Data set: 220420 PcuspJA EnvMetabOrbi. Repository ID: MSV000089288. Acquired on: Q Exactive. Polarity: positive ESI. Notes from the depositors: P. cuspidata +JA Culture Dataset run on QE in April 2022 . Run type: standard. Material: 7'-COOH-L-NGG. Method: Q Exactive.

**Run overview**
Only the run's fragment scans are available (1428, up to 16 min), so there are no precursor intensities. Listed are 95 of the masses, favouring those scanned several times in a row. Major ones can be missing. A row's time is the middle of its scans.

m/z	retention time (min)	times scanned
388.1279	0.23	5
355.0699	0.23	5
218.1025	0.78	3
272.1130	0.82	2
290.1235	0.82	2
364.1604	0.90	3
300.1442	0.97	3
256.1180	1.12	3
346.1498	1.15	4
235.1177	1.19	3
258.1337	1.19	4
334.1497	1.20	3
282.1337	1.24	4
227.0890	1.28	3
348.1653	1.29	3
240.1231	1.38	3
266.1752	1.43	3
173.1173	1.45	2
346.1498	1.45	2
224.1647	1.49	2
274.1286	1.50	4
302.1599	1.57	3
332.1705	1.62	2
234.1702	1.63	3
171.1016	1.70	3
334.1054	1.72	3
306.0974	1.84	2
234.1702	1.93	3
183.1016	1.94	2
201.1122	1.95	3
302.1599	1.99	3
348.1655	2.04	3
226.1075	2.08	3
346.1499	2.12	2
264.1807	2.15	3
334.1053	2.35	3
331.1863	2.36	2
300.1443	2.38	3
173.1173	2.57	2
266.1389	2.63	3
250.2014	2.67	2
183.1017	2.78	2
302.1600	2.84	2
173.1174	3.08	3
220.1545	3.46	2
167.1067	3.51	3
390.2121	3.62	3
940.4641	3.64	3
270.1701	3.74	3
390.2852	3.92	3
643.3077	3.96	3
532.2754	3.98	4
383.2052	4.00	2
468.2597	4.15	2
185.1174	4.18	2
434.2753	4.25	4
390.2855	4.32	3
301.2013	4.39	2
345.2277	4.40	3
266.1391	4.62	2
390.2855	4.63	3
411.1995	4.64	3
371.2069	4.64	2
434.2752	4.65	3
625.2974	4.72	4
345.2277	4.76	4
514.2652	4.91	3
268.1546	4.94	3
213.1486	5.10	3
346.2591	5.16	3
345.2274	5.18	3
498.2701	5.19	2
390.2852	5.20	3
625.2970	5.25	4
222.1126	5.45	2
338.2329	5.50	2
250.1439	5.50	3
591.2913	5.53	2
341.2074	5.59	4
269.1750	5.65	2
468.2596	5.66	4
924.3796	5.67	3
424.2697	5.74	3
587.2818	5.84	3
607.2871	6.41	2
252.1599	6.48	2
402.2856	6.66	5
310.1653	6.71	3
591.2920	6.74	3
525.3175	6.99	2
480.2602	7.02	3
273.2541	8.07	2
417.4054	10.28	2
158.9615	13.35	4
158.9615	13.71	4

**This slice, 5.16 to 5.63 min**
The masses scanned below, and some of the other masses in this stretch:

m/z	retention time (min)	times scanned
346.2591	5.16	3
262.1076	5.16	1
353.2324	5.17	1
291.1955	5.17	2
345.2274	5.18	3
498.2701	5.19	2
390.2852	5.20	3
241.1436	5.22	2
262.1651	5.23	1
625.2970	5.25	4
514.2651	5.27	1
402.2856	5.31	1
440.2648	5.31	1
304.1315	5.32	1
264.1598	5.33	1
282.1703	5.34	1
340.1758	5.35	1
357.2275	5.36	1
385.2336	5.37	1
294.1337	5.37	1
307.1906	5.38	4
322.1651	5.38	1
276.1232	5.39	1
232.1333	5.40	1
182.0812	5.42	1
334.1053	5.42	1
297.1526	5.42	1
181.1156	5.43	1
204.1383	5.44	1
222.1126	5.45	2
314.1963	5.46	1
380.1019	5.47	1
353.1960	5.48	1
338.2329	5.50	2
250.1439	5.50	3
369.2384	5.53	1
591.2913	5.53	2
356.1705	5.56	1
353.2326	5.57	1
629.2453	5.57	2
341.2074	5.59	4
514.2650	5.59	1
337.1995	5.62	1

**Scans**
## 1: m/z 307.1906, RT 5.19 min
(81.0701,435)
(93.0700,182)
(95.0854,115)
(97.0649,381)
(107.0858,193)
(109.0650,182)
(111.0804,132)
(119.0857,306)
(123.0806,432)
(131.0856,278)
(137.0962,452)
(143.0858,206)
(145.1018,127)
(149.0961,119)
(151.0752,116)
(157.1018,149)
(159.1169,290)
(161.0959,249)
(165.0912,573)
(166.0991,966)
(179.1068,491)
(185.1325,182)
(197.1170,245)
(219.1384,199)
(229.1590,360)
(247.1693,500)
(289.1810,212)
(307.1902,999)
Ion formula C18H27O4+; adduct and structure open. Estimated probability 0.98.
Annotated peaks:
m/z 81.0701 C6H9+
m/z 93.0700 C7H9+
m/z 95.0854 C7H11+
m/z 97.0649 C6H9O+
m/z 107.0858 C8H11+
m/z 109.0650 C7H9O+ (loss of C11H18O3)
m/z 111.0804 C7H11O+ (loss of C11H16O3)
m/z 119.0857 C9H11+ (loss of C9H16O4)
m/z 123.0806 C8H11O+ (loss of C10H16O3)
m/z 131.0856 C10H11+ (loss of C8H16O4)
m/z 143.0858 C11H11+ (loss of C7H16O4)
m/z 145.1018 C11H13+ (loss of C7H14O4)
m/z 149.0961 C10H13O+ (loss of C8H14O3)
m/z 151.0752 C9H11O2+ (loss of C9H16O2)
m/z 157.1018 C12H13+ (loss of C6H14O4)
m/z 159.1169 C12H15+ (loss of C6H12O4)
m/z 161.0959 C11H13O+ (loss of C7H14O3)
m/z 165.0912 C10H13O2+ (loss of C8H14O2)
m/z 166.0991 C10H14O2+•
m/z 179.1068 C11H15O2+ (loss of C7H12O2)
m/z 185.1325 C14H17+ (loss of C4H10O4)
m/z 197.1170 C11H17O3+ (loss of C7H10O)
m/z 219.1384 C14H19O2+ (loss of C4H8O2)
m/z 229.1590 C16H21O+ (loss of C2H6O3)
m/z 247.1693 C16H23O2+ (loss of C2H4O2)
m/z 289.1810 C18H25O3+ (loss of H2O)
m/z 307.1902 precursor

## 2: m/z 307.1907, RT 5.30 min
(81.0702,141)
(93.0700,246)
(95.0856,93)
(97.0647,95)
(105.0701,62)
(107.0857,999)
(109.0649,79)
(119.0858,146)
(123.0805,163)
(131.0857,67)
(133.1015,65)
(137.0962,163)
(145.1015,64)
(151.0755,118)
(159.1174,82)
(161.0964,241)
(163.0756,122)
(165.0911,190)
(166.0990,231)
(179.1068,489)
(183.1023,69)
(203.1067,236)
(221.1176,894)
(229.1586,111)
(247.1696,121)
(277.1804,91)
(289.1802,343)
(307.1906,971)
Ion formula C18H27O4+; adduct and structure open. Estimated probability 1.00.
Annotated peaks:
m/z 81.0702 C6H9+
m/z 93.0700 C7H9+
m/z 95.0856 C7H11+
m/z 97.0647 C6H9O+
m/z 105.0701 C8H9+
m/z 107.0857 C8H11+
m/z 109.0649 C7H9O+ (loss of C11H18O3)
m/z 119.0858 C9H11+ (loss of C9H16O4)
m/z 123.0805 C8H11O+ (loss of C10H16O3)
m/z 131.0857 C10H11+ (loss of C8H16O4)
m/z 133.1015 C10H13+ (loss of C8H14O4)
m/z 145.1015 C11H13+ (loss of C7H14O4)
m/z 151.0755 C9H11O2+ (loss of C9H16O2)
m/z 159.1174 C12H15+ (loss of C6H12O4)
m/z 161.0964 C11H13O+ (loss of C7H14O3)
m/z 163.0756 C10H11O2+ (loss of C8H16O2)
m/z 165.0911 C10H13O2+ (loss of C8H14O2)
m/z 166.0990 C10H14O2+•
m/z 179.1068 C11H15O2+ (loss of C7H12O2)
m/z 183.1023 C10H15O3+ (loss of C8H12O)
m/z 203.1067 C13H15O2+ (loss of C5H12O2)
m/z 221.1176 C13H17O3+ (loss of C5H10O)
m/z 229.1586 C16H21O+ (loss of C2H6O3)
m/z 247.1696 C16H23O2+ (loss of C2H4O2)
m/z 277.1804 C17H25O3+ (loss of CH2O)
m/z 289.1802 C18H25O3+ (loss of H2O)
m/z 307.1906 precursor

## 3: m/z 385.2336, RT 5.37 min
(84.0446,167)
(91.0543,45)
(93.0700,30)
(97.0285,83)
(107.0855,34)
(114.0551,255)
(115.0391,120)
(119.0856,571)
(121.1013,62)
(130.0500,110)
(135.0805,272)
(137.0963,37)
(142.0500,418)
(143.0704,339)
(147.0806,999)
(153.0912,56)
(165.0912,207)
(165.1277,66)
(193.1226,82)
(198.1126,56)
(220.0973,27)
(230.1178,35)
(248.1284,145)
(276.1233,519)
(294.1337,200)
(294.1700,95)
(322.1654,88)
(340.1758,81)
Tentative composition C19H33N2O6+. Estimated probability 0.57.
Annotated peaks:
m/z 84.0446 C4H6NO+
m/z 91.0543 C7H7+
m/z 97.0285 C5H5O2+
m/z 114.0551 C5H8NO2+
m/z 115.0391 C5H7O3+
m/z 119.0856 C9H11+
m/z 130.0500 C5H8NO3+
m/z 135.0805 C9H11O+
m/z 142.0500 C6H8NO3+
m/z 143.0704 C7H11O3+
m/z 147.0806 C10H11O+
m/z 153.0912 C9H13O2+
m/z 165.0912 C10H13O2+
m/z 165.1277 C11H17O+
m/z 193.1226 C12H17O2+ (loss of C7H16N2O4)
m/z 198.1126 C10H16NO3+ (loss of C9H17NO3)
m/z 294.1700 C16H24NO4+ (loss of C3H9NO2)
m/z 322.1654 C17H24NO5+
m/z 340.1758 C17H26NO6+ (loss of C2H7N)

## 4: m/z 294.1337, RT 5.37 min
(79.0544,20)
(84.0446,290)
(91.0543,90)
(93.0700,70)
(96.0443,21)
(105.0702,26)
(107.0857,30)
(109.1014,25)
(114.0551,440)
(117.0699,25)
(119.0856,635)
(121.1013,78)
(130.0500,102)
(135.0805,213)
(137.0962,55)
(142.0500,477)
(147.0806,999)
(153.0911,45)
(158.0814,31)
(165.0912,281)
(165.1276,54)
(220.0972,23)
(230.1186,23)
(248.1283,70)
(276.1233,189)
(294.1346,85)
Ion formula C15H20NO5+; adduct and structure open. Estimated probability 1.00. Class: Carboxylic acids and derivatives.
Annotated peaks:
m/z 84.0446 C4H6NO+
m/z 91.0543 C7H7+
m/z 93.0700 C7H9+
m/z 114.0551 C5H8NO2+ (loss of C10H12O3)
m/z 119.0856 C9H11+ (loss of C6H9NO5)
m/z 130.0500 C5H8NO3+ (loss of C10H12O2)
m/z 135.0805 C9H11O+ (loss of C6H9NO4)
m/z 142.0500 C6H8NO3+ (loss of C9H12O2)
m/z 147.0806 C10H11O+ (loss of C5H9NO4)
m/z 153.0911 C9H13O2+ (loss of C6H7NO3)
m/z 165.0912 C10H13O2+ (loss of C5H7NO3)
m/z 165.1276 C11H17O+ (loss of C4H3NO4)
m/z 248.1283 C14H18NO3+ (loss of CH2O2)
m/z 276.1233 C15H18NO4+ (loss of H2O)
m/z 294.1346 precursor

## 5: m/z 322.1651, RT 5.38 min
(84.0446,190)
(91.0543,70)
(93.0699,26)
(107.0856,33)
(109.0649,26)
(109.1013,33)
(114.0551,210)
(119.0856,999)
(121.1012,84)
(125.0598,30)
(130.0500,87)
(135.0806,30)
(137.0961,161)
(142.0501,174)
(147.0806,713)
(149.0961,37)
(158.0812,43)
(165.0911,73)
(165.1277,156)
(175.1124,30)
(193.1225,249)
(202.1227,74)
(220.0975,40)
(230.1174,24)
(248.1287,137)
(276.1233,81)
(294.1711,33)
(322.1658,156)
Ion formula C17H24NO5+; adduct and structure open. Estimated probability 0.97. Class: Carboxylic acids and derivatives.
Annotated peaks:
m/z 84.0446 C4H6NO+
m/z 91.0543 C7H7+
m/z 114.0551 C5H8NO2+
m/z 119.0856 C9H11+
m/z 130.0500 C5H8NO3+ (loss of C12H16O2)
m/z 142.0501 C6H8NO3+ (loss of C11H16O2)
m/z 147.0806 C10H11O+ (loss of C7H13NO4)
m/z 158.0812 C7H12NO3+ (loss of C10H12O2)
m/z 165.0911 C10H13O2+ (loss of C7H11NO3)
m/z 165.1277 C11H17O+ (loss of C6H7NO4)
m/z 193.1225 C12H17O2+ (loss of C5H7NO3)
m/z 202.1227 C13H16NO+ (loss of C4H8O4)
m/z 248.1287 C14H18NO3+ (loss of C3H6O2)
m/z 276.1233 C15H18NO4+ (loss of C2H6O)
m/z 322.1658 precursor

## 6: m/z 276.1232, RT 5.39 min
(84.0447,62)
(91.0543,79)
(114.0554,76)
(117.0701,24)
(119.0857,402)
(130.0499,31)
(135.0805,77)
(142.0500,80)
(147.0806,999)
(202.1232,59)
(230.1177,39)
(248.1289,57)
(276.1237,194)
Ion formula C15H18NO4+; adduct and structure open. Estimated probability 0.99. Class: Carboxylic acids and derivatives.
Annotated peaks:
m/z 84.0447 C4H6NO+ (loss of C11H12O3)
m/z 91.0543 C7H7+ (loss of C8H11NO4)
m/z 114.0554 C5H8NO2+ (loss of C10H10O2)
m/z 119.0857 C9H11+ (loss of C6H7NO4)
m/z 135.0805 C9H11O+ (loss of C6H7NO3)
m/z 142.0500 C6H8NO3+ (loss of C9H10O)
m/z 147.0806 C10H11O+ (loss of C5H7NO3)
m/z 202.1232 C13H16NO+ (loss of C2H2O3)
m/z 248.1289 C14H18NO3+ (loss of CO)
m/z 276.1237 precursor

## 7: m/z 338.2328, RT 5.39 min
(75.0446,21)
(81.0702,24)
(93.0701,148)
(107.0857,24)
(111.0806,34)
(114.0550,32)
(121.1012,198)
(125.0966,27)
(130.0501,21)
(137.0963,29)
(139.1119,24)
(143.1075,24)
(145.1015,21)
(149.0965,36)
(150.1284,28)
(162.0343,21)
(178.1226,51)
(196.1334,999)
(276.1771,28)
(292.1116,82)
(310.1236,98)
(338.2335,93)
Ion formula C19H32NO4+; adduct and structure open. Estimated probability 0.97.
Annotated peaks:
m/z 93.0701 C7H9+
m/z 178.1226 C11H16NO+ (loss of C8H16O3)
m/z 196.1334 C11H18NO2+ (loss of C8H14O2)
m/z 338.2335 precursor

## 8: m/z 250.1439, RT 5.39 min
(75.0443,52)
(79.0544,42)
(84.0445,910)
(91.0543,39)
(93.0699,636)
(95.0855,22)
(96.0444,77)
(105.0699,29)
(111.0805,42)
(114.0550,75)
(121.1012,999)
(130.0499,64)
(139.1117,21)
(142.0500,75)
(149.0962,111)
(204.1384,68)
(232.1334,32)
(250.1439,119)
Ion formula C14H20NO3+; adduct and structure open. Estimated probability 1.00.
Annotated peaks:
m/z 75.0443 C3H7O2+ (loss of C11H13NO)
m/z 79.0544 C6H7+ (loss of C8H13NO3)
m/z 84.0445 C4H6NO+ (loss of C10H14O2)
m/z 93.0699 C7H9+ (loss of C7H11NO3)
m/z 96.0444 C5H6NO+ (loss of C9H14O2)
m/z 111.0805 C7H11O+ (loss of C7H9NO2)
m/z 114.0550 C5H8NO2+ (loss of C9H12O)
m/z 130.0499 C5H8NO3+ (loss of C9H12)
m/z 142.0500 C6H8NO3+ (loss of C8H12)
m/z 149.0962 C10H13O+ (loss of C4H7NO2)
m/z 204.1384 C13H18NO+ (loss of CH2O2)
m/z 250.1439 precursor

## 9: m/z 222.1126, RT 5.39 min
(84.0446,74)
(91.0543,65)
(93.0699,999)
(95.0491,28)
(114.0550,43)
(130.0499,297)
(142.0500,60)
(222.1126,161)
Ion formula C12H16NO3+; adduct and structure open. Estimated probability 1.00. Class: Carboxylic acids and derivatives.
Annotated peaks:
m/z 84.0446 C4H6NO+ (loss of C8H10O2)
m/z 91.0543 C7H7+ (loss of C5H9NO3)
m/z 93.0699 C7H9+ (loss of C5H7NO3)
m/z 114.0550 C5H8NO2+ (loss of C7H8O)
m/z 130.0499 C5H8NO3+ (loss of C7H8)
m/z 142.0500 C6H8NO3+ (loss of C6H8)
m/z 222.1126 precursor

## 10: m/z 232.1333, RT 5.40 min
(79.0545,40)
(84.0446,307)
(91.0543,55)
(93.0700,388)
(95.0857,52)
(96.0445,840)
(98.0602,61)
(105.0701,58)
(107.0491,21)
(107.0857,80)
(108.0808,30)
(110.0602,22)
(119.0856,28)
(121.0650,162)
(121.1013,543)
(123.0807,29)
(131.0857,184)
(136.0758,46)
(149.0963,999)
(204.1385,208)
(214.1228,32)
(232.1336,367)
Likely formula C14H17NO2 ([M+H]+, ion C14H18NO2+). Estimated probability 0.83.
Annotated peaks:
m/z 79.0545 C6H7+ (loss of C8H11NO2)
m/z 84.0446 C4H6NO+ (loss of C10H12O)
m/z 91.0543 C7H7+ (loss of C7H11NO2)
m/z 93.0700 C7H9+ (loss of C7H9NO2)
m/z 95.0857 C7H11+ (loss of C7H7NO2)
m/z 96.0445 C5H6NO+ (loss of C9H12O)
m/z 98.0602 C5H8NO+ (loss of C9H10O)
m/z 105.0701 C8H9+ (loss of C6H9NO2)
m/z 107.0857 C8H11+ (loss of C6H7NO2)
m/z 121.0650 C8H9O+ (loss of C6H9NO)
m/z 131.0857 C10H11+ (loss of C4H7NO2)
m/z 136.0758 C8H10NO+ (loss of C6H8O)
m/z 149.0963 C10H13O+ (loss of C4H5NO)
m/z 204.1385 C13H18NO+ (loss of CO)
m/z 232.1336 precursor

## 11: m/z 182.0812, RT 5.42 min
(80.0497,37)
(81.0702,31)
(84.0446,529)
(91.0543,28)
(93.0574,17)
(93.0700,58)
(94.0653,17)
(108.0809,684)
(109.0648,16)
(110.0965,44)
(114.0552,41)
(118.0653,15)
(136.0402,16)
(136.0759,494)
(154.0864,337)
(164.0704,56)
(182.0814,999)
Ion formula C9H12NO3+; adduct and structure open. Estimated probability 0.93.
Annotated peaks:
m/z 80.0497 C5H6N+ (loss of C4H6O3)
m/z 81.0702 C6H9+ (loss of C3H3NO3)
m/z 84.0446 C4H6NO+ (loss of C5H6O2)
m/z 91.0543 C7H7+ (loss of C2H5NO3)
m/z 93.0700 C7H9+ (loss of C2H3NO3)
m/z 108.0809 C7H10N+ (loss of C2H2O3)
m/z 110.0965 C7H12N+ (loss of C2O3)
m/z 114.0552 C5H8NO2+ (loss of C4H4O)
m/z 136.0759 C8H10NO+ (loss of CH2O2)
m/z 154.0864 C8H12NO2+ (loss of CO)
m/z 164.0704 C9H10NO2+ (loss of H2O)
m/z 182.0814 precursor

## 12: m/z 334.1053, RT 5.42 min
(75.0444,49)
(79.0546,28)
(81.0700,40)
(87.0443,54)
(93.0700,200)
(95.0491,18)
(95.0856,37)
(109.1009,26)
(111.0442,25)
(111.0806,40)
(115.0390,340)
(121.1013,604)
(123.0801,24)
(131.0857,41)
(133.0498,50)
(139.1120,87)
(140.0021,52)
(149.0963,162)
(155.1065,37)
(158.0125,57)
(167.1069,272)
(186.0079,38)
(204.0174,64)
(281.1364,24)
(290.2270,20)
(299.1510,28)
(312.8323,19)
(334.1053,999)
By mass alone: 167.1069 C10H15O2+, 155.1065 C9H15O2+, 149.0963 C10H13O+, 139.1120 C9H15O+, 133.0498 C5H9O4+, 131.0857 C10H11+, 115.0390 C5H7O3+, 111.0806 C7H11O+, 95.0856 C7H11+, 93.0700 C7H9+, 87.0443 C4H7O2+, 81.0700 C6H9+, 75.0444 C3H7O2+. Candidate ion formulas, none certain: C18H17NNaO4+ 0.15; C13H21NO7P+ 0.10. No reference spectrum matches.

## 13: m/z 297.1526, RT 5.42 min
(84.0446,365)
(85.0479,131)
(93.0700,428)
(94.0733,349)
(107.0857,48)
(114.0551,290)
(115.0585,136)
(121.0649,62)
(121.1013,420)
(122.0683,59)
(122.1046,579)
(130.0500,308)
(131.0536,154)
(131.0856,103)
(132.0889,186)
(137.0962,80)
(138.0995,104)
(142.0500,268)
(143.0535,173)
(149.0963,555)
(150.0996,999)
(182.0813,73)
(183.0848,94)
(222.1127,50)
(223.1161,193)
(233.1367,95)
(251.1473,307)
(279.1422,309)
Precursor loses H2O to 279.1422, CH2O2 to 251.1473, C8H13NO5 to 94.0733. By mass alone: 149.0963 C10H13O+, 142.0500 C6H8NO3+, 131.0856 C10H11+, 130.0500 C5H8NO3+, 121.0649 C8H9O+, 114.0551 C5H8NO2+, 93.0700 C7H9+, 84.0446 C4H6NO+. Formula: undetermined. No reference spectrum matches.

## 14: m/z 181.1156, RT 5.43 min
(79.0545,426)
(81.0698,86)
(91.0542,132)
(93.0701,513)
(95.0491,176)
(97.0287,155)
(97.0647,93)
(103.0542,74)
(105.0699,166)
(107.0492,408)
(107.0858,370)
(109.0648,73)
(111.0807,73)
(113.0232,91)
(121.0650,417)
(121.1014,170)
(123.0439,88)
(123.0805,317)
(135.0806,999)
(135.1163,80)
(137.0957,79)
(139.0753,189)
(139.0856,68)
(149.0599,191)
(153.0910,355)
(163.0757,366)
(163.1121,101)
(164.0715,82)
Formula: undetermined. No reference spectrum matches.

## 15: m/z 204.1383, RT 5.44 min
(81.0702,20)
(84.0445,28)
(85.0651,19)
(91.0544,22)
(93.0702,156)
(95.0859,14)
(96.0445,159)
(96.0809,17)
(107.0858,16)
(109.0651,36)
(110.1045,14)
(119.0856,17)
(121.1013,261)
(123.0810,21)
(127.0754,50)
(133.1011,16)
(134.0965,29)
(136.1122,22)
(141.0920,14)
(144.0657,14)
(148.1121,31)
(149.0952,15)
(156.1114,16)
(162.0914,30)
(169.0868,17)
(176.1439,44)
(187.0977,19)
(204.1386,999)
Ion formula C13H18NO+; adduct and structure open. Estimated probability 0.96.
Annotated peaks:
m/z 81.0702 C6H9+ (loss of C7H9NO)
m/z 84.0445 C4H6NO+ (loss of C9H12)
m/z 85.0651 C5H9O+ (loss of C8H9N)
m/z 91.0544 C7H7+ (loss of C6H11NO)
m/z 93.0702 C7H9+ (loss of C6H9NO)
m/z 95.0859 C7H11+ (loss of C6H7NO)
m/z 96.0445 C5H6NO+ (loss of C8H12)
m/z 96.0809 C6H10N+ (loss of C7H8O)
m/z 107.0858 C8H11+ (loss of C5H7NO)
m/z 109.0651 C7H9O+ (loss of C6H9N)
m/z 119.0856 C9H11+ (loss of C4H7NO)
m/z 123.0810 C8H11O+ (loss of C5H7N)
m/z 133.1011 C10H13+ (loss of C3H5NO)
m/z 134.0965 C9H12N+ (loss of C4H6O)
m/z 136.1122 C9H14N+ (loss of C4H4O)
m/z 148.1121 C10H14N+ (loss of C3H4O)
m/z 162.0914 C10H12NO+ (loss of C3H6)
m/z 176.1439 C12H18N+ (loss of CO)
m/z 204.1386 precursor

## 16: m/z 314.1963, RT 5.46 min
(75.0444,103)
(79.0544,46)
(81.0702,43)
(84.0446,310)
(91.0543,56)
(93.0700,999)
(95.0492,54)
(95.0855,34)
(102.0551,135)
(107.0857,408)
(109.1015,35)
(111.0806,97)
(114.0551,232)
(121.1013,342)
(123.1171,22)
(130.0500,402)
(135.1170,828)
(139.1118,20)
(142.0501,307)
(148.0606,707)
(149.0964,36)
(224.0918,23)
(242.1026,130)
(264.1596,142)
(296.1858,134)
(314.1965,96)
Likely formula C16H27NO5 ([M+H]+, ion C16H28NO5+). Estimated probability 0.89. Class: Carboxylic acids and derivatives.
Annotated peaks:
m/z 75.0444 C3H7O2+
m/z 79.0544 C6H7+
m/z 81.0702 C6H9+
m/z 84.0446 C4H6NO+
m/z 91.0543 C7H7+
m/z 93.0700 C7H9+
m/z 95.0492 C6H7O+
m/z 102.0551 C4H8NO2+
m/z 107.0857 C8H11+
m/z 111.0806 C7H11O+
m/z 114.0551 C5H8NO2+
m/z 130.0500 C5H8NO3+ (loss of C11H20O2)
m/z 135.1170 C10H15+ (loss of C6H13NO5)
m/z 142.0501 C6H8NO3+ (loss of C10H20O2)
m/z 148.0606 C5H10NO4+ (loss of C11H18O)
m/z 242.1026 C11H16NO5+ (loss of C5H12)
m/z 264.1596 C15H22NO3+
m/z 296.1858 C16H26NO4+ (loss of H2O)
m/z 314.1965 precursor

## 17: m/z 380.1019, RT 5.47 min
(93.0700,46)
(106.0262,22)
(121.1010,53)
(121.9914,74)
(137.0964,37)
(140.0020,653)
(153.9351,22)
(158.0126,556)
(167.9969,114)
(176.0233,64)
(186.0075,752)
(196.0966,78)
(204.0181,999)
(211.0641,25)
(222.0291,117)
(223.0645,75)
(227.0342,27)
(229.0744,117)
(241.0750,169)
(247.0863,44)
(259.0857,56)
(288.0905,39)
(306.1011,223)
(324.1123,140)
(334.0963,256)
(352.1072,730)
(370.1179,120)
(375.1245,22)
Reads as metal adduct ion. Estimated probability 0.65.

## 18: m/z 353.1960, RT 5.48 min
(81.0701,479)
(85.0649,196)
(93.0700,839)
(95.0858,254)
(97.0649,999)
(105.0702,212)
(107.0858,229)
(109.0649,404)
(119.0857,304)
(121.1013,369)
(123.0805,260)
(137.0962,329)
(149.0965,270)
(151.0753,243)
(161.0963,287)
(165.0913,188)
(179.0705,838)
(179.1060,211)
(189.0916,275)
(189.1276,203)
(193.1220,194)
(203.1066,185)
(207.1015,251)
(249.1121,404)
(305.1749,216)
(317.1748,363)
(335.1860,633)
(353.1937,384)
Tentative composition C19H29O6+. Estimated probability 0.85.
Annotated peaks:
m/z 81.0701 C6H9+
m/z 85.0649 C5H9O+
m/z 93.0700 C7H9+
m/z 95.0858 C7H11+
m/z 97.0649 C6H9O+
m/z 105.0702 C8H9+
m/z 107.0858 C8H11+
m/z 109.0649 C7H9O+
m/z 119.0857 C9H11+
m/z 123.0805 C8H11O+
m/z 149.0965 C10H13O+
m/z 151.0753 C9H11O2+
m/z 161.0963 C11H13O+ (loss of C8H16O5)
m/z 165.0913 C10H13O2+ (loss of C9H16O4)
m/z 179.0705 C10H11O3+ (loss of C9H18O3)
m/z 179.1060 C11H15O2+ (loss of C8H14O4)
m/z 189.0916 C12H13O2+ (loss of C7H16O4)
m/z 189.1276 C13H17O+ (loss of C6H12O5)
m/z 193.1220 C12H17O2+ (loss of C7H12O4)
m/z 203.1066 C13H15O2+ (loss of C6H14O4)
m/z 207.1015 C12H15O3+ (loss of C7H14O3)
m/z 249.1121 C14H17O4+ (loss of C5H12O2)
m/z 305.1749 C18H25O4+ (loss of CH4O2)
m/z 317.1748 C19H25O4+ (loss of 2 H2O)
m/z 335.1860 C19H27O5+ (loss of H2O)
m/z 353.1937 precursor

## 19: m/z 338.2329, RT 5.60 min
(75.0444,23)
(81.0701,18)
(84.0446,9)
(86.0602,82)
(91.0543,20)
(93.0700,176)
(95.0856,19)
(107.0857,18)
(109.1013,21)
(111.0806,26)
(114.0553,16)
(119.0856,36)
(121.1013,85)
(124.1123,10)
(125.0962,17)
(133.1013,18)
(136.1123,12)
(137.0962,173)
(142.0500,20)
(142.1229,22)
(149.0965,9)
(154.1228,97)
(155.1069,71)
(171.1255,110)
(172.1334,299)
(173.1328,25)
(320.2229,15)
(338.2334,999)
Ion formula C19H32NO4+; adduct and structure open. Estimated probability 0.99.
Annotated peaks:
m/z 75.0444 C3H7O2+
m/z 81.0701 C6H9+
m/z 86.0602 C4H8NO+
m/z 91.0543 C7H7+
m/z 93.0700 C7H9+
m/z 95.0856 C7H11+
m/z 107.0857 C8H11+
m/z 109.1013 C8H13+
m/z 111.0806 C7H11O+
m/z 114.0553 C5H8NO2+
m/z 119.0856 C9H11+
m/z 125.0962 C8H13O+
m/z 133.1013 C10H13+
m/z 136.1123 C9H14N+
m/z 142.0500 C6H8NO3+ (loss of C13H24O)
m/z 142.1229 C8H16NO+ (loss of C11H16O3)
m/z 154.1228 C9H16NO+ (loss of C10H16O3)
m/z 155.1069 C9H15O2+ (loss of C10H17NO2)
m/z 172.1334 C9H18NO2+ (loss of C10H14O2)
m/z 320.2229 C19H30NO3+ (loss of H2O)
m/z 338.2334 precursor

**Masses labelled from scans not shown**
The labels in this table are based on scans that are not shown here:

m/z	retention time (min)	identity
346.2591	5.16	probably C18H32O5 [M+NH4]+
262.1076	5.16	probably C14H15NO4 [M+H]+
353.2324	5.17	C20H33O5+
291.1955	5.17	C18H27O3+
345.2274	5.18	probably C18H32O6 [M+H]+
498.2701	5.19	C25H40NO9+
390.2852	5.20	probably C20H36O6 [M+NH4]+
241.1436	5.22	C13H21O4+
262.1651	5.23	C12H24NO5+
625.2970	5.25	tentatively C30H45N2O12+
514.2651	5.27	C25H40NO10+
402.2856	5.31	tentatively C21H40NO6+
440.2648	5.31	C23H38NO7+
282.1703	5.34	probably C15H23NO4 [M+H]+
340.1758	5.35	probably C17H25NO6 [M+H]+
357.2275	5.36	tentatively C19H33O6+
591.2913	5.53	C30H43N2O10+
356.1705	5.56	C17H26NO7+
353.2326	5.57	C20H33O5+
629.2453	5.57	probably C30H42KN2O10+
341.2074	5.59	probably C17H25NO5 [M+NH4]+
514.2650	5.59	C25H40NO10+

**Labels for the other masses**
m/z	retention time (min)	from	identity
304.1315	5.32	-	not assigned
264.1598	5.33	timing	probably [M+H-H2O]+ of the molecule that gives 282.1703 (C15H23NO4)
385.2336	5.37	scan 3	tentatively C19H33N2O6+
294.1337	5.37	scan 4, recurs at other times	C15H20NO5+ (perhaps background, or a peak's tail)
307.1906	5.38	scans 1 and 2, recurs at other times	C18H27O4+ (perhaps background, or a peak's tail)
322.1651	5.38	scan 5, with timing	probably [M+H-H2O]+ of the molecule that gives 340.1758 (C17H25NO6)
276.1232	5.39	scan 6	C15H18NO4+
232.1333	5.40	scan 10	probably C14H17NO2 [M+H]+
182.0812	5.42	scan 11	C9H12NO3+
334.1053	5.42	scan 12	not assigned
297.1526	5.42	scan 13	not assigned
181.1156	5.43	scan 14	not assigned
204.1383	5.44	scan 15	C13H18NO+
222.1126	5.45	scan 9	C12H16NO3+
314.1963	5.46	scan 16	probably C16H27NO5 [M+H]+
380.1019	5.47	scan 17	probably a metal adduct ion
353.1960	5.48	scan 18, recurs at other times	tentatively C19H29O6+ (perhaps background, or a peak's tail)
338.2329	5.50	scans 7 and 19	C19H32NO4+
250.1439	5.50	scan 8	C14H20NO3+
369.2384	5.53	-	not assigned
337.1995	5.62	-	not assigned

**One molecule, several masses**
- At 5.34 min, 2 masses probably come from one molecule, C15H23NO4: 282.1703 [M+H]+ and 264.1598 [M+H-H2O]+.
- At 5.35 min, 2 masses probably come from one molecule, C17H25NO6: 340.1758 [M+H]+ and 322.1651 [M+H-H2O]+.